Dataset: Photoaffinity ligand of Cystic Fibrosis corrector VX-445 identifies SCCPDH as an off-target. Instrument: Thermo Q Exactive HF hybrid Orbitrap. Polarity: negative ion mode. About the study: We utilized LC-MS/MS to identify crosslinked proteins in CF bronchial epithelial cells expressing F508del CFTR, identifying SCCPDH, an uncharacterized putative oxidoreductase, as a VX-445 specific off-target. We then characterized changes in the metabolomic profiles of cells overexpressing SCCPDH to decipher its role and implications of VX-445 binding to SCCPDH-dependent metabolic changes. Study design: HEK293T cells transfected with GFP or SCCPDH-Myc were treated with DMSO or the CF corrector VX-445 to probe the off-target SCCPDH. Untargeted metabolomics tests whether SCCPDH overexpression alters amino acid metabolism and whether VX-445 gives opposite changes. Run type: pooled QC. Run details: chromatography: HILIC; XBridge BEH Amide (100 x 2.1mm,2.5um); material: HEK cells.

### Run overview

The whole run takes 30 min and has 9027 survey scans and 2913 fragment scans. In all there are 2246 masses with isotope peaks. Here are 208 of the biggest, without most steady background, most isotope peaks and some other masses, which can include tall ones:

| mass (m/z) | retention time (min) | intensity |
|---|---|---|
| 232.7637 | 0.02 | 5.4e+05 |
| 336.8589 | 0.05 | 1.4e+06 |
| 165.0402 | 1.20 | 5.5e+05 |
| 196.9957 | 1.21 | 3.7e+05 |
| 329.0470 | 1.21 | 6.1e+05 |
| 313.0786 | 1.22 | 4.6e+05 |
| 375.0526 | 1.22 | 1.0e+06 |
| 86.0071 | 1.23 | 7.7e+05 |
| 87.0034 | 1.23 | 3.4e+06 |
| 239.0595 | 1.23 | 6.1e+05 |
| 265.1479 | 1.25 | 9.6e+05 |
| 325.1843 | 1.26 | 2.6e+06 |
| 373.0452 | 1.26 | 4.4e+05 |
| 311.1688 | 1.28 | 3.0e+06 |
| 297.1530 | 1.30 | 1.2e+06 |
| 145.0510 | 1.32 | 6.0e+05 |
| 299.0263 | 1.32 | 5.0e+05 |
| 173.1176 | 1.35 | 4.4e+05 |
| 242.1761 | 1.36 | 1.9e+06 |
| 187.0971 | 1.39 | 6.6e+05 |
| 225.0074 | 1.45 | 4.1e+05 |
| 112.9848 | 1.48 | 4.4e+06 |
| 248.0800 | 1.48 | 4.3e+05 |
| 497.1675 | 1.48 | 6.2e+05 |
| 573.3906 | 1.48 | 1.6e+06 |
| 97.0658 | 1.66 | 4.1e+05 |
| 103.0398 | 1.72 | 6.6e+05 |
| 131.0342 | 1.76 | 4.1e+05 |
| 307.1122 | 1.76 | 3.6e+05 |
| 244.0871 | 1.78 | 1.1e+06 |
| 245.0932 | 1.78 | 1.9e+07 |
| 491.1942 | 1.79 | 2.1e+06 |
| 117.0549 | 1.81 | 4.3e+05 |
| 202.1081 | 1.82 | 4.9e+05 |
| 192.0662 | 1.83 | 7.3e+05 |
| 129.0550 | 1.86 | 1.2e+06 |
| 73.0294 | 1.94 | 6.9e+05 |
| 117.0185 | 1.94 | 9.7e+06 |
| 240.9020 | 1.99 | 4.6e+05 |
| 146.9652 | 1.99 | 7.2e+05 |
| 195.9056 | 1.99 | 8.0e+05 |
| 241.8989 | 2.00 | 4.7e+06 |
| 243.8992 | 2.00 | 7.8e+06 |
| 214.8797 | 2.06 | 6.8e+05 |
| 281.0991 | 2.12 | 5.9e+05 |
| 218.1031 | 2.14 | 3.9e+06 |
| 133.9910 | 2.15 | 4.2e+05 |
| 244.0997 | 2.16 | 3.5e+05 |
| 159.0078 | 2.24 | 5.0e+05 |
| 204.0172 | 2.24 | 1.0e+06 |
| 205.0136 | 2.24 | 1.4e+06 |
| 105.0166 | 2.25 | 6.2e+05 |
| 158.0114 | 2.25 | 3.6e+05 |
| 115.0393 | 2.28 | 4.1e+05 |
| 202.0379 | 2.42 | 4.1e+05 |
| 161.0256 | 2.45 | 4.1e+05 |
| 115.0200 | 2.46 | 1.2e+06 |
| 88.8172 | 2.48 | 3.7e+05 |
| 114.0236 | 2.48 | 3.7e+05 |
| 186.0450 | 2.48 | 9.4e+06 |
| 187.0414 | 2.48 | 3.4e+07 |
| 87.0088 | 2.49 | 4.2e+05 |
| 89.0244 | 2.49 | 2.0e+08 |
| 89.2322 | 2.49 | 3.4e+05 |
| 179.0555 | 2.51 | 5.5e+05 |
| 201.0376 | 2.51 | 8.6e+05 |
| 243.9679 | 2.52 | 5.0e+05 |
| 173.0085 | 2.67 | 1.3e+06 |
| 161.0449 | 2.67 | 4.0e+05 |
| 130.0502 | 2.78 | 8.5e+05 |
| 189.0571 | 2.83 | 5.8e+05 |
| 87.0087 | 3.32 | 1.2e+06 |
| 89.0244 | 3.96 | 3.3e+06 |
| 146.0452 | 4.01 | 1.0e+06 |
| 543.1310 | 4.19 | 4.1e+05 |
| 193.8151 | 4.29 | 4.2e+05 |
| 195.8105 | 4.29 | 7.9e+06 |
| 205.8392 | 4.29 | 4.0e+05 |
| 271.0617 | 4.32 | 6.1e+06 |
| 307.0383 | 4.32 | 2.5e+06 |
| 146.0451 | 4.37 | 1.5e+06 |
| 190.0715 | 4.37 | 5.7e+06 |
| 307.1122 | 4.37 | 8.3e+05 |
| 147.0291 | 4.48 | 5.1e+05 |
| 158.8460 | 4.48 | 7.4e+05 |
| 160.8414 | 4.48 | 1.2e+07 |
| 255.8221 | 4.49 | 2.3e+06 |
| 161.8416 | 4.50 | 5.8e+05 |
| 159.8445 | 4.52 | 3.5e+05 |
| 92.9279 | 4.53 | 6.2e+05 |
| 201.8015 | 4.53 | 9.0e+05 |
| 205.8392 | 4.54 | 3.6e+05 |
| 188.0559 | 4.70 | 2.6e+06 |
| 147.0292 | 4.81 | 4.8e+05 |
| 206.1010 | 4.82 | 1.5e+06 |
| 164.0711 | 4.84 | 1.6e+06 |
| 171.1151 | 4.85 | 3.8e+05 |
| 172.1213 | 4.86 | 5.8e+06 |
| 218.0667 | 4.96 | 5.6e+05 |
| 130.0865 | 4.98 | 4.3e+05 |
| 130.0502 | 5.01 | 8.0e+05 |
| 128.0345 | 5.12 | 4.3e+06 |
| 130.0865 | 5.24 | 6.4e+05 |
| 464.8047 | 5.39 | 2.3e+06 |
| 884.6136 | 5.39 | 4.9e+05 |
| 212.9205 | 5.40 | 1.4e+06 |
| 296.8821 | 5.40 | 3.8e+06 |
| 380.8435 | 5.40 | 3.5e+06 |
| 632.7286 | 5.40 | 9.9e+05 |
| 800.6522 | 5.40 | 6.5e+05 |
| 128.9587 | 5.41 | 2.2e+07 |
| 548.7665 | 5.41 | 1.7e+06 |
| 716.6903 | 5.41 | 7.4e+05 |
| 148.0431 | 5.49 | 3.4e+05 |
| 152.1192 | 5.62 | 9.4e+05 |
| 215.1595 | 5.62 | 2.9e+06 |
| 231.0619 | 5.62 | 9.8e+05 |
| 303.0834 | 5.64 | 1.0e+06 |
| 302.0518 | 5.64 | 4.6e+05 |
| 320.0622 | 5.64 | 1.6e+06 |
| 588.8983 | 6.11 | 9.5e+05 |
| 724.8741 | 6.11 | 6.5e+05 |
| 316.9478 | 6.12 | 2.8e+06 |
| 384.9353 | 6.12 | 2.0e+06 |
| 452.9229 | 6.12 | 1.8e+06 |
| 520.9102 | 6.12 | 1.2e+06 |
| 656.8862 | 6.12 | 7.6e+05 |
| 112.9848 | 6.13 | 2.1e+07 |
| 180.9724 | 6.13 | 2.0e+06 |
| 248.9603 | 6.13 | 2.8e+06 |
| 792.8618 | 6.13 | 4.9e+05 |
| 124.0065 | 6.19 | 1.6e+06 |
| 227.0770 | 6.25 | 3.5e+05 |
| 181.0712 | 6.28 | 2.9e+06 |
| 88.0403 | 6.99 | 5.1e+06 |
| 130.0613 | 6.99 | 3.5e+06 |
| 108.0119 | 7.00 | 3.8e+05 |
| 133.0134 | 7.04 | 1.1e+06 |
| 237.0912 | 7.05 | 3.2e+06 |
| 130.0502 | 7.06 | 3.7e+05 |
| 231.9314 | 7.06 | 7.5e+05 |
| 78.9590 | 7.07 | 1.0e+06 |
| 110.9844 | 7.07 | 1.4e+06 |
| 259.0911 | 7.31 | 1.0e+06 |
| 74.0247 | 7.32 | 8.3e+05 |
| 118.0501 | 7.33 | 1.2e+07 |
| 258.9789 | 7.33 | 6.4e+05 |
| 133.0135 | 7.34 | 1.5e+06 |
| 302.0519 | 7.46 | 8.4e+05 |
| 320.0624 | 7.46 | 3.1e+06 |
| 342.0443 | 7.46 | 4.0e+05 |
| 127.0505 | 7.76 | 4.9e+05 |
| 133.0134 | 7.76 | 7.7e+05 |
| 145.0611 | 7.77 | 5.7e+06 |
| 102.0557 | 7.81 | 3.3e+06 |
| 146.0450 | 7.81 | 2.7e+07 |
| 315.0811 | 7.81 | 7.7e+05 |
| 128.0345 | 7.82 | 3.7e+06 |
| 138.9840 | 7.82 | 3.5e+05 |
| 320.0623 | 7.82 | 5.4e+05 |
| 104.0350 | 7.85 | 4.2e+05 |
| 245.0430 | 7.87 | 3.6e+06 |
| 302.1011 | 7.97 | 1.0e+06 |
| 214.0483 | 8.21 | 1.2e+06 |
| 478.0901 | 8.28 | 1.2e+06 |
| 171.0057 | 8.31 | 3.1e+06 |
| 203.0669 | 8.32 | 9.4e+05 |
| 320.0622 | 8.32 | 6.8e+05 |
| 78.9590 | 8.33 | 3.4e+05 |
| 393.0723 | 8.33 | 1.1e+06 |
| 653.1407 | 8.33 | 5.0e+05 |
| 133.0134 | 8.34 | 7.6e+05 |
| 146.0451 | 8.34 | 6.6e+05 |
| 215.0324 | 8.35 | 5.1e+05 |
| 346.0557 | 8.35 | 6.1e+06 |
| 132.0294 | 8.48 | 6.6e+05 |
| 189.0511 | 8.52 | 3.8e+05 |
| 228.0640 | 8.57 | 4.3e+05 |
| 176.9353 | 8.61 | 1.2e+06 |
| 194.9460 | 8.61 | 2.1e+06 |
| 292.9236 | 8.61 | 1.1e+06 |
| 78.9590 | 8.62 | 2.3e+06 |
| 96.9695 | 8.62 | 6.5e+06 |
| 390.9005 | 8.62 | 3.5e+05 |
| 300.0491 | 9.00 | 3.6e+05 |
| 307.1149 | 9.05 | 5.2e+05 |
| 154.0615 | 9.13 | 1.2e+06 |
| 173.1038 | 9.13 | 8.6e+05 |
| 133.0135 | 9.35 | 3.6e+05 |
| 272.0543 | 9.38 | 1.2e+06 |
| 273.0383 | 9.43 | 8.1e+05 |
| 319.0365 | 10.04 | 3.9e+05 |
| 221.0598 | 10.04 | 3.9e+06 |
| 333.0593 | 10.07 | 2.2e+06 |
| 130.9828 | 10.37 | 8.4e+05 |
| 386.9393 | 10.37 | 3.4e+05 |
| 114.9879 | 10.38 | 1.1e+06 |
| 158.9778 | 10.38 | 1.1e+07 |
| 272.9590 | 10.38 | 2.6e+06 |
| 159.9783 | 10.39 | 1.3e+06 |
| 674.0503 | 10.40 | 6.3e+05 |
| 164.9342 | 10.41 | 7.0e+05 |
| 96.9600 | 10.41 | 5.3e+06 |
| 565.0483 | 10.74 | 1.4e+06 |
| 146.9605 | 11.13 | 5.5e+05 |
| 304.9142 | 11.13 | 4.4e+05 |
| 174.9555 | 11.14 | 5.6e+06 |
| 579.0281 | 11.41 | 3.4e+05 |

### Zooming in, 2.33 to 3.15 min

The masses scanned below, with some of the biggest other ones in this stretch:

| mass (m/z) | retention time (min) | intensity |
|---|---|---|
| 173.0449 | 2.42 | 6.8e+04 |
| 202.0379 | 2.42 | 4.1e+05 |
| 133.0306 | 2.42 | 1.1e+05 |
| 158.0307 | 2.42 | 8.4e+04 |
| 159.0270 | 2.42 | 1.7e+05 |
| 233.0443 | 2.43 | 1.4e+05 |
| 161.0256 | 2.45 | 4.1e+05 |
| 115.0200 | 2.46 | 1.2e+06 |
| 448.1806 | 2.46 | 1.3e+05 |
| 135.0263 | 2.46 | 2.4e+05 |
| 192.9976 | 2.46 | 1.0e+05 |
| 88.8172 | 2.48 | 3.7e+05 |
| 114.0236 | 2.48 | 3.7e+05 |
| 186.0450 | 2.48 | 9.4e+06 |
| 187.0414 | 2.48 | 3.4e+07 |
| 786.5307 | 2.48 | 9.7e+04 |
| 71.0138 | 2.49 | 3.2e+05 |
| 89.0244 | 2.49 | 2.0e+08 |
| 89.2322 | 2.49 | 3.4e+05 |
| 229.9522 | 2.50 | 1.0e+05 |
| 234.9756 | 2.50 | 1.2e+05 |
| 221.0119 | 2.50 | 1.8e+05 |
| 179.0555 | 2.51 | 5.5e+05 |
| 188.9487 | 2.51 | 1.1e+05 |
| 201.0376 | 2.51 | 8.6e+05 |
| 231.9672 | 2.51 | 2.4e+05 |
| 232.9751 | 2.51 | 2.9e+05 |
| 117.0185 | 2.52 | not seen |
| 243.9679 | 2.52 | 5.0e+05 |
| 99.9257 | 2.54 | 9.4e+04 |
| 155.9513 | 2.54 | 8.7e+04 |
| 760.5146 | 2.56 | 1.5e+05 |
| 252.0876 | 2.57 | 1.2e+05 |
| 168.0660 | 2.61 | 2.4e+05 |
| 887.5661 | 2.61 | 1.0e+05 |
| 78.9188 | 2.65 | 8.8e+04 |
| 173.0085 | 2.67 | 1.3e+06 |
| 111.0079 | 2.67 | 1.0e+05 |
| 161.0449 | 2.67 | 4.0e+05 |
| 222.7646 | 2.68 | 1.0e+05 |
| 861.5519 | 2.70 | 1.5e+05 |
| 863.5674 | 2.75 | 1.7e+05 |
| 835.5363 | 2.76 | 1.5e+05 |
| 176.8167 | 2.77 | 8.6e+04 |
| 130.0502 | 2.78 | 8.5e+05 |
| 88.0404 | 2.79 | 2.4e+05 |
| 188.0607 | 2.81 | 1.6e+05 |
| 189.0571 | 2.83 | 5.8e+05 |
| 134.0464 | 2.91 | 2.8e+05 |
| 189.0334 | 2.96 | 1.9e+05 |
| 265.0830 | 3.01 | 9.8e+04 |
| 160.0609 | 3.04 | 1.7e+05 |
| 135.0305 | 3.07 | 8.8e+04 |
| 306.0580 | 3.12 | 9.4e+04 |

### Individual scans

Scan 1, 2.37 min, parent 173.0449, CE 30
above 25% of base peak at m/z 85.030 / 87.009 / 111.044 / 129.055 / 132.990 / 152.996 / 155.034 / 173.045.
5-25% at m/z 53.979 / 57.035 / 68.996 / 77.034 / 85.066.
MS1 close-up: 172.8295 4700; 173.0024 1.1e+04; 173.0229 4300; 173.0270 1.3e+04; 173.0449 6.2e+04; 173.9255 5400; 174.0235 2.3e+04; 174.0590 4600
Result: Ion formula C7H9O5-; adduct and structure open.
Peak assignments:
173.045 = C7H9O5- precursor
155.034 = C7H7O4-
129.055 = C6H9O3-
111.044 = C6H7O2-
87.009 = C3H3O3-
85.066 = C5H9O-
85.030 = C4H5O2-
57.035 = C3H5O-

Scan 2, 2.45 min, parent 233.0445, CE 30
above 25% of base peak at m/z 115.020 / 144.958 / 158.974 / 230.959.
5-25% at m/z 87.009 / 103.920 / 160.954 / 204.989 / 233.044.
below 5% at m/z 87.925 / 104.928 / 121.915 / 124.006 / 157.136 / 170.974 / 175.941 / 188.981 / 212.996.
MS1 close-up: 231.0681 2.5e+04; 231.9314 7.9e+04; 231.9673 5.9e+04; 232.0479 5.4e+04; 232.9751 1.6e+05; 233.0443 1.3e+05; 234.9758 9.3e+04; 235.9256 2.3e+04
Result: Likely inorganic or metal-containing ion. The spectrum may be mixed.

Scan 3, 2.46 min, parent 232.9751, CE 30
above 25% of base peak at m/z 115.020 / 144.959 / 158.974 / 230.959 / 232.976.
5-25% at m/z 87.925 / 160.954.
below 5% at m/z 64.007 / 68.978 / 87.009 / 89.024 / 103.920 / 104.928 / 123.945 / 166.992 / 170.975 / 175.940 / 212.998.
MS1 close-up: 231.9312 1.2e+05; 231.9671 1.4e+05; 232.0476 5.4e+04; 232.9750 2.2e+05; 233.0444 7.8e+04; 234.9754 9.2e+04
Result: Likely inorganic or metal-containing ion.

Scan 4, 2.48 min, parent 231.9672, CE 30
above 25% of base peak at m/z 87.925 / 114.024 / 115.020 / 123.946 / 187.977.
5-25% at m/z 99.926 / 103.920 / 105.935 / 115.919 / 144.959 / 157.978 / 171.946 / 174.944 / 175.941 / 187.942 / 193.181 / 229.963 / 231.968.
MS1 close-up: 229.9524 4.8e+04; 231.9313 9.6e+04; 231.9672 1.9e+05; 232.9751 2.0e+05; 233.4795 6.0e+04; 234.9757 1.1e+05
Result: Likely inorganic or metal-containing ion.

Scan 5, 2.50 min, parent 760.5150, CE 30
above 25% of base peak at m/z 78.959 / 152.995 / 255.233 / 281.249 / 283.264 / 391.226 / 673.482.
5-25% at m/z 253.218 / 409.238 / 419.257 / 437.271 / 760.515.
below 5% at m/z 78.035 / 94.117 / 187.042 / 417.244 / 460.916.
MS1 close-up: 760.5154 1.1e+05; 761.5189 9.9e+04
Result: PS 34:1, C40H76NO10P, [M-H]-; phosphatidylserine by its class-specific fragments.
Peak assignments:
760.515 = C40H75NO10P- precursor
419.257 = C21H40O6P-
283.264 = C18H35O2-
281.249 = C18H33O2-
255.233 = C16H31O2-
253.218 = C16H29O2-
152.995 = C3H6O5P-
78.959 = O3P-

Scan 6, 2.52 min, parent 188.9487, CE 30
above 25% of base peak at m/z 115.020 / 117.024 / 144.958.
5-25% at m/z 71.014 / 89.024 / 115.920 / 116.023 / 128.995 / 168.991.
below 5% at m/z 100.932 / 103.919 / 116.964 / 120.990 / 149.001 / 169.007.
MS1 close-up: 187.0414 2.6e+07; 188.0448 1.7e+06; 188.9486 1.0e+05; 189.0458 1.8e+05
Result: Likely iron adduct ion: FeC4H5O5-. The spectrum may be mixed.

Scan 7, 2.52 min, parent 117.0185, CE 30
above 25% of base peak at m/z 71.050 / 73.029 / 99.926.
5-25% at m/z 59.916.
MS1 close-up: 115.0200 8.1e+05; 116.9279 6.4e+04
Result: Ion formula C4H5O4-; adduct and structure open. A better scan would help confirm this.

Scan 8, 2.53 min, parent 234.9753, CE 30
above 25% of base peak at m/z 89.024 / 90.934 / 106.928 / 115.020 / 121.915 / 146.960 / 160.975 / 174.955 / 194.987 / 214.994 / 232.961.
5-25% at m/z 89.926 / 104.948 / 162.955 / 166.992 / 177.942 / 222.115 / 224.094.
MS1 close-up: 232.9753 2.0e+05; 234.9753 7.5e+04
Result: Likely inorganic or metal-containing ion.

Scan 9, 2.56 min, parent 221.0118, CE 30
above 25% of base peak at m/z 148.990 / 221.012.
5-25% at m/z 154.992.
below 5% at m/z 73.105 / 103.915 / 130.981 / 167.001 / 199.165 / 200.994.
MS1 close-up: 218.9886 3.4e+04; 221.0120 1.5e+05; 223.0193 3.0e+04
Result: Ranked ion formulas (unconfirmed): C7H9O6S- 0.41.

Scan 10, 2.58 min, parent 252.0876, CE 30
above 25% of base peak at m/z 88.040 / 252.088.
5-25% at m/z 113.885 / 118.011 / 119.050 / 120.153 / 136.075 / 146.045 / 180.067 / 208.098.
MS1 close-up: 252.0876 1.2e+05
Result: Tentative: N-Lactoyl-tyrosine (N-Lac-Tyr) (C12H15NO5, [M-H]-), CC(O)C(O)=NC(Cc1ccc(O)cc1)C(=O)O, or a close isomer. Compound class: Organic acids and derivatives > Carboxylic acids and derivatives.
Peak assignments:
252.088 = C12H14NO5- precursor
208.098 = C11H14NO3-
180.067 = C9H10NO3-
146.045 = C5H8NO4-
136.075 = C8H10NO-
119.050 = C8H7O-
88.040 = C3H6NO2-

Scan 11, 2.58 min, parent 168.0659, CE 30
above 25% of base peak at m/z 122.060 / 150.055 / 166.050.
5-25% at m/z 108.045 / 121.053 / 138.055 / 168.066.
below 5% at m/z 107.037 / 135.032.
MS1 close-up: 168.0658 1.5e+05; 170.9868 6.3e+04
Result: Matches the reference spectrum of pyridoxine. Formula C8H11NO3, ion [M-H]-, structure Cc1ncc(CO)c(CO)c1O. Compound class: Organoheterocyclic compounds / Pyridines and derivatives.
Peak assignments:
168.066 = C8H10NO3- precursor
150.055 = C8H8NO2-
138.055 = C7H8NO2-
122.060 = C7H8NO-
108.045 = C6H6NO-

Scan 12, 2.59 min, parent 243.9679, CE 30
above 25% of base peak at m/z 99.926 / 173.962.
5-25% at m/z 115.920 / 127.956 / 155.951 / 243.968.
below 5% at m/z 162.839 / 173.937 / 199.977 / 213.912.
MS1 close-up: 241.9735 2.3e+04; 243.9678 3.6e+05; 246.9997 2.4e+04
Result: Likely inorganic or metal-containing ion.

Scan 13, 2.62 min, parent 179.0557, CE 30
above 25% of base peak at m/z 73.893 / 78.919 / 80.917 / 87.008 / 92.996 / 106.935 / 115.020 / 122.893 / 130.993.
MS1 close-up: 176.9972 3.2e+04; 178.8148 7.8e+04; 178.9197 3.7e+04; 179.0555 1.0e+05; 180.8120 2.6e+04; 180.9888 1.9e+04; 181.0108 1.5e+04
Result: Ion formula C6H11O6-; adduct and structure open. Another ion of the same compound would help confirm this. The spectrum may be mixed.

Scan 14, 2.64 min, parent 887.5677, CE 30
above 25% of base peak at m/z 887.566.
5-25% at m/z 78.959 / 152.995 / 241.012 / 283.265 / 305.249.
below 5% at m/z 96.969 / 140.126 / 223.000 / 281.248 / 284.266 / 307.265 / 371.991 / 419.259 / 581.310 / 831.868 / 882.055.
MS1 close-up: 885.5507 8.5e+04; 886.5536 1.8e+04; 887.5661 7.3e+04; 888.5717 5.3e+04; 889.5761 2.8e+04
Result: phosphatidylinositol; PI 18:0_20:3; C47H85O13P; [M-H]-.
Peak assignments:
887.566 = C47H84O13P- precursor
581.310 = C27H50O11P-
307.265 = C20H35O2-
305.249 = C20H33O2-
283.265 = C18H35O2-
281.248 = C18H33O2-
223.000 = C6H8O7P-
152.995 = C3H6O5P-
96.969 = H2O4P-
78.959 = O3P-

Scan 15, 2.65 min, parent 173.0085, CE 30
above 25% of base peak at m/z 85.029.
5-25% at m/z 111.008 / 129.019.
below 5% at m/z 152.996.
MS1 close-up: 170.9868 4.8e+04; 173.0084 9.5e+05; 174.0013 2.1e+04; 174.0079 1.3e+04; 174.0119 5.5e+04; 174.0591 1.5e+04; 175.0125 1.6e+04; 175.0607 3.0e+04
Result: Likely Aconitic acid, O=C(O)C=C(CC(=O)O)C(=O)O (C6H6O6, [M-H]-). Class: Carboxylic acids and derivatives.
Peak assignments:
129.019 = C5H5O4-
111.008 = C5H3O3-
85.029 = C4H5O2-
Ranked candidates for C6H6O6 [M-H]-:
Aconitic acid, O=C(O)C=C(CC(=O)O)C(=O)O 0.88
not listed 0.12

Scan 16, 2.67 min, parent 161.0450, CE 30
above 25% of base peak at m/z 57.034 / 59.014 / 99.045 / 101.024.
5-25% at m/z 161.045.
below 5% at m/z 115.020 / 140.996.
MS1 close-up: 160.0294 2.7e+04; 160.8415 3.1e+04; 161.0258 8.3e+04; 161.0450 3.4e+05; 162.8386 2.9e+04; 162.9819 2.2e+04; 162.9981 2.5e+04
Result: Ion formula C6H9O5-; adduct and structure open. Class: Fatty Acyls.
Peak assignments:
161.045 = C6H9O5- precursor
101.024 = C4H5O3-
99.045 = C5H7O2-
59.014 = C2H3O2-
57.034 = C3H5O-

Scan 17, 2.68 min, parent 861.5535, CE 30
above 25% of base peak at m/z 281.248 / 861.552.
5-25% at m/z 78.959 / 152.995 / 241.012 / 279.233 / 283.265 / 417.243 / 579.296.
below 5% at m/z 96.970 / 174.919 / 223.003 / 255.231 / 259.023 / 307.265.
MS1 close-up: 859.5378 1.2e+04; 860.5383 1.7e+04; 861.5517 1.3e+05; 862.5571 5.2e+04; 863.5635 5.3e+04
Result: Lipid: PI 18:1_18:1 (C45H83O13P, [M-H]-).
Peak assignments:
861.552 = C45H82O13P- precursor
283.265 = C18H35O2-
281.248 = C18H33O2-
279.233 = C18H31O2-
152.995 = C3H6O5P-
96.970 = H2O4P-
78.959 = O3P-

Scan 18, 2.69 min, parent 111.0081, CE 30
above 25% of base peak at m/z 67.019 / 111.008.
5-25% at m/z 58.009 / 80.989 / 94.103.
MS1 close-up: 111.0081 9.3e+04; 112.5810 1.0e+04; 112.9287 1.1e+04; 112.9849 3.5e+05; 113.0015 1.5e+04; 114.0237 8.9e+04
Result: Likely formula C5H4O3 ([M-H]-, ion C5H3O3-).
Peak assignments:
111.008 = C5H3O3- precursor
67.019 = C4H3O-
Ranked candidates for C5H4O3 [M-H]-:
3-Furoic acid, O=C(O)c1ccoc1 0.32
2-Furoic acid, O=C(O)c1ccco1 0.09
Itaconic anhydride, C=C1CC(=O)OC1=O 0.06
not listed 0.53

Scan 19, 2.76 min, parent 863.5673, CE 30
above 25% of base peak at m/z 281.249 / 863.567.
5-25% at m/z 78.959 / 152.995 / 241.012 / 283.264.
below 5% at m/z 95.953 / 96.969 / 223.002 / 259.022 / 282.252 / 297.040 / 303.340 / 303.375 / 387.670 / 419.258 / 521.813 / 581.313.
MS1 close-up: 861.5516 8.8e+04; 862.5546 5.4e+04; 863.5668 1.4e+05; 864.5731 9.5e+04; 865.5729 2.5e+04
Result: Level 3: PI 18:0_18:1 | C45H85O13P | [M-H]-.
Peak assignments:
863.567 = C45H84O13P- precursor
283.264 = C18H35O2-
281.249 = C18H33O2-
152.995 = C3H6O5P-
96.969 = H2O4P-
78.959 = O3P-

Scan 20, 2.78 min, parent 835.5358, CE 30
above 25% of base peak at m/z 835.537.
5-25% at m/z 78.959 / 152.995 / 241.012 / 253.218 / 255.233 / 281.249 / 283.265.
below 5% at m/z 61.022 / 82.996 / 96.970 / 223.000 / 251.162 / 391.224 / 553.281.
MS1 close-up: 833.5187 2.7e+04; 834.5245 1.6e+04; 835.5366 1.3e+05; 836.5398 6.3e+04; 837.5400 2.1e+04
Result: Lipid: PI 34:1 (C43H81O13P, [M-H]-).
Peak assignments:
835.537 = C43H80O13P- precursor
283.265 = C18H35O2-
281.249 = C18H33O2-
255.233 = C16H31O2-
253.218 = C16H29O2-
223.000 = C6H8O7P-
152.995 = C3H6O5P-
96.970 = H2O4P-
78.959 = O3P-

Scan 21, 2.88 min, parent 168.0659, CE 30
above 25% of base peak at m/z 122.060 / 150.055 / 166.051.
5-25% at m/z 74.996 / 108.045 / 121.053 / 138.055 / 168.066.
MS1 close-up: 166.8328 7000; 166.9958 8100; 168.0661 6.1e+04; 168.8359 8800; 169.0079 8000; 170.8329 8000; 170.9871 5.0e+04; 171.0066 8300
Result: Neutral formula C8H11NO3 ([M-H]-); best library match pyridoxine, SMILES c1(O)c(C)ncc(CO)c1CO.
Peak assignments:
168.066 = C8H10NO3- precursor
150.055 = C8H8NO2-
138.055 = C7H8NO2-
122.060 = C7H8NO-
108.045 = C6H6NO-

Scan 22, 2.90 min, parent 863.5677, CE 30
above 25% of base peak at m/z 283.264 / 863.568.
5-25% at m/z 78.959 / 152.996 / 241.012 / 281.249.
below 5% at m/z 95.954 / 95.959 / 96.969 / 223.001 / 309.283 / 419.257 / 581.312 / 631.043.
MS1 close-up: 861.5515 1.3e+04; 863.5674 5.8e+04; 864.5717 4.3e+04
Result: The fragments point to phosphatidylinositol: PI 18:0_18:1, C45H85O13P, [M-H]-.
Peak assignments:
863.568 = C45H84O13P- precursor
283.264 = C18H35O2-
281.249 = C18H33O2-
152.996 = C3H6O5P-
96.969 = H2O4P-
78.959 = O3P-

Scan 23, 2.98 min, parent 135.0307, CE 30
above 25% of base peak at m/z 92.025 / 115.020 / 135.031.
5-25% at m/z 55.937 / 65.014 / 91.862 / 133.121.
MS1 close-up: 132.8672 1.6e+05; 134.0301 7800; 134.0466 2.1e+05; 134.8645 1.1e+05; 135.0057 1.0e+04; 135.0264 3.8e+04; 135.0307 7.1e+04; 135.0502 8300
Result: Ion formula C5H3N4O-; adduct and structure open.
Peak assignments:
135.031 = C5H3N4O- precursor
92.025 = C4H2N3-
65.014 = C3HN2-

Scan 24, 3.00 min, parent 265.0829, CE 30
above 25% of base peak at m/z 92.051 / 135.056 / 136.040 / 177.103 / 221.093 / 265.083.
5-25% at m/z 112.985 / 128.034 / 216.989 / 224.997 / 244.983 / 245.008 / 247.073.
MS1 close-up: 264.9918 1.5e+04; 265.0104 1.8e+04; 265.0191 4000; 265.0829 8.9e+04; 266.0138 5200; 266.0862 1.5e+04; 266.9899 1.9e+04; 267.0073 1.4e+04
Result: Likely Aminobenzoyl-glutamate, Nc1ccc(C(=O)NC(CCC(=O)O)C(=O)O)cc1 (C12H14N2O5, [M-H]-). Class: Carboxylic acids and derivatives.
Peak assignments:
265.083 = C12H13N2O5- precursor
247.073 = C12H11N2O4-
221.093 = C11H13N2O3-
177.103 = C10H13N2O-
136.040 = C7H6NO2-
135.056 = C7H7N2O- (piece *NC(=O)c1ccc(N)cc1)
128.034 = C5H6NO3-
92.051 = C6H6N- (piece *c1ccc(N)cc1)
Ranked candidates for C12H14N2O5 [M-H]-:
Aminobenzoyl-glutamate, Nc1ccc(C(=O)NC(CCC(=O)O)C(=O)O)cc1 0.88
2-[(3-aminobenzoyl)amino]pentanedioic acid, Nc1cccc(C(=O)NC(CCC(=O)O)C(=O)O)c1 0.05
not listed 0.07

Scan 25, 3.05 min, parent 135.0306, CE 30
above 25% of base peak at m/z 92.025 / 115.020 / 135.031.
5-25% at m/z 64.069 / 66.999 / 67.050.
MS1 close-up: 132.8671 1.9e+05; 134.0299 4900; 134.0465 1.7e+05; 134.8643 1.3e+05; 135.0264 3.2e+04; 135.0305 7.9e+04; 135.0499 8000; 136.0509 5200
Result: Ion formula C5H3N4O-; adduct and structure open.
Peak assignments:
135.031 = C5H3N4O- precursor
92.025 = C4H2N3-

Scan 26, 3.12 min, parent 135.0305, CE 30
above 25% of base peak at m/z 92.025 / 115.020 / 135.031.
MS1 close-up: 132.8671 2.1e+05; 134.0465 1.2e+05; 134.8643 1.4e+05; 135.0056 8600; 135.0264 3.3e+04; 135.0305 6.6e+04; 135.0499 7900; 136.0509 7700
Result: Ion formula C5H3N4O-; adduct and structure open.
Peak assignments:
135.031 = C5H3N4O- precursor
92.025 = C4H2N3-

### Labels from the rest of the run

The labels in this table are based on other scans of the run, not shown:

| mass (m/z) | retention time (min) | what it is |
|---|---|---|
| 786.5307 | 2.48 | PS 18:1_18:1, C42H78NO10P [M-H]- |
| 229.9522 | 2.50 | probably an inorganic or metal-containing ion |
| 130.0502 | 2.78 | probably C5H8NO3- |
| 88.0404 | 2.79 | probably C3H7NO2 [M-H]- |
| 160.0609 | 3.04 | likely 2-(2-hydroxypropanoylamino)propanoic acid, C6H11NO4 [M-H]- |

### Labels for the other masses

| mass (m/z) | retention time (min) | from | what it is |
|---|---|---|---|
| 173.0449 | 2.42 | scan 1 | C7H9O5- |
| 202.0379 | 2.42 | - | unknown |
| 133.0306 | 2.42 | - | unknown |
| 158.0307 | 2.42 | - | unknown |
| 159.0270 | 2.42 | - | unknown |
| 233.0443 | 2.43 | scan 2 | probably an inorganic or metal-containing ion |
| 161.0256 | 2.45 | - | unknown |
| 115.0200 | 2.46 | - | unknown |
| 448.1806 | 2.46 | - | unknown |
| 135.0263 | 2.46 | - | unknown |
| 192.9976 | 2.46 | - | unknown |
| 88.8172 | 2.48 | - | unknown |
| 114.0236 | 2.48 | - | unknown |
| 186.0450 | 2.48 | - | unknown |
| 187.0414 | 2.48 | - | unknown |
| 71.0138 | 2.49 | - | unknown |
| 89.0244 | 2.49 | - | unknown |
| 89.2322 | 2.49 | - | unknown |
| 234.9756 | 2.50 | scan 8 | probably an inorganic or metal-containing ion |
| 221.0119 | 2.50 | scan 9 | unknown |
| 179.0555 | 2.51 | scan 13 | probably C6H11O6- (the spectrum may be mixed) |
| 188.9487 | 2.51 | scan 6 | probably an iron adduct ion |
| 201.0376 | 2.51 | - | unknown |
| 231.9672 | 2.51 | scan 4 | probably an inorganic or metal-containing ion |
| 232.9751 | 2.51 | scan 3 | probably an inorganic or metal-containing ion |
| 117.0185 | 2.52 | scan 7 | probably C4H5O4- (not in the survey scan, so doubtful) |
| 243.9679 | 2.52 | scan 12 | probably an inorganic or metal-containing ion |
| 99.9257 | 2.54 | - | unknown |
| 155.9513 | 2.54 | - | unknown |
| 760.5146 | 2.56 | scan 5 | PS 34:1, C40H76NO10P [M-H]- |
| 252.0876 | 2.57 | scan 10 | tentatively N-Lactoyl-tyrosine (N-Lac-Tyr) or an isomer, C12H15NO5 [M-H]- |
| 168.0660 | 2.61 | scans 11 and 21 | putatively pyridoxine, C8H11NO3 [M-H]- |
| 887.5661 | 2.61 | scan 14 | PI 18:0_20:3, C47H85O13P [M-H]- |
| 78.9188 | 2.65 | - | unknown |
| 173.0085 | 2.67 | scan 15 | likely Aconitic acid, C6H6O6 [M-H]- |
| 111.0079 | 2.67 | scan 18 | probably C5H4O3 [M-H]- |
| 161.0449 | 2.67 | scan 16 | C6H9O5- |
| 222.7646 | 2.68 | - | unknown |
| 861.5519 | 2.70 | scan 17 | PI 18:1_18:1, C45H83O13P [M-H]- |
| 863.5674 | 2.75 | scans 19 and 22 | PI 18:0_18:1, C45H85O13P [M-H]- |
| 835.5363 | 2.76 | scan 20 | PI 34:1, C43H81O13P [M-H]- |
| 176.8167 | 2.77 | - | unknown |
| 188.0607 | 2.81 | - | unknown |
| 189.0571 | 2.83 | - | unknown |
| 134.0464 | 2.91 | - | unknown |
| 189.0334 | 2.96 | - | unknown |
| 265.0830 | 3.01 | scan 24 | likely Aminobenzoyl-glutamate, C12H14N2O5 [M-H]- |
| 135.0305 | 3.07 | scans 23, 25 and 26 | C5H3N4O- |
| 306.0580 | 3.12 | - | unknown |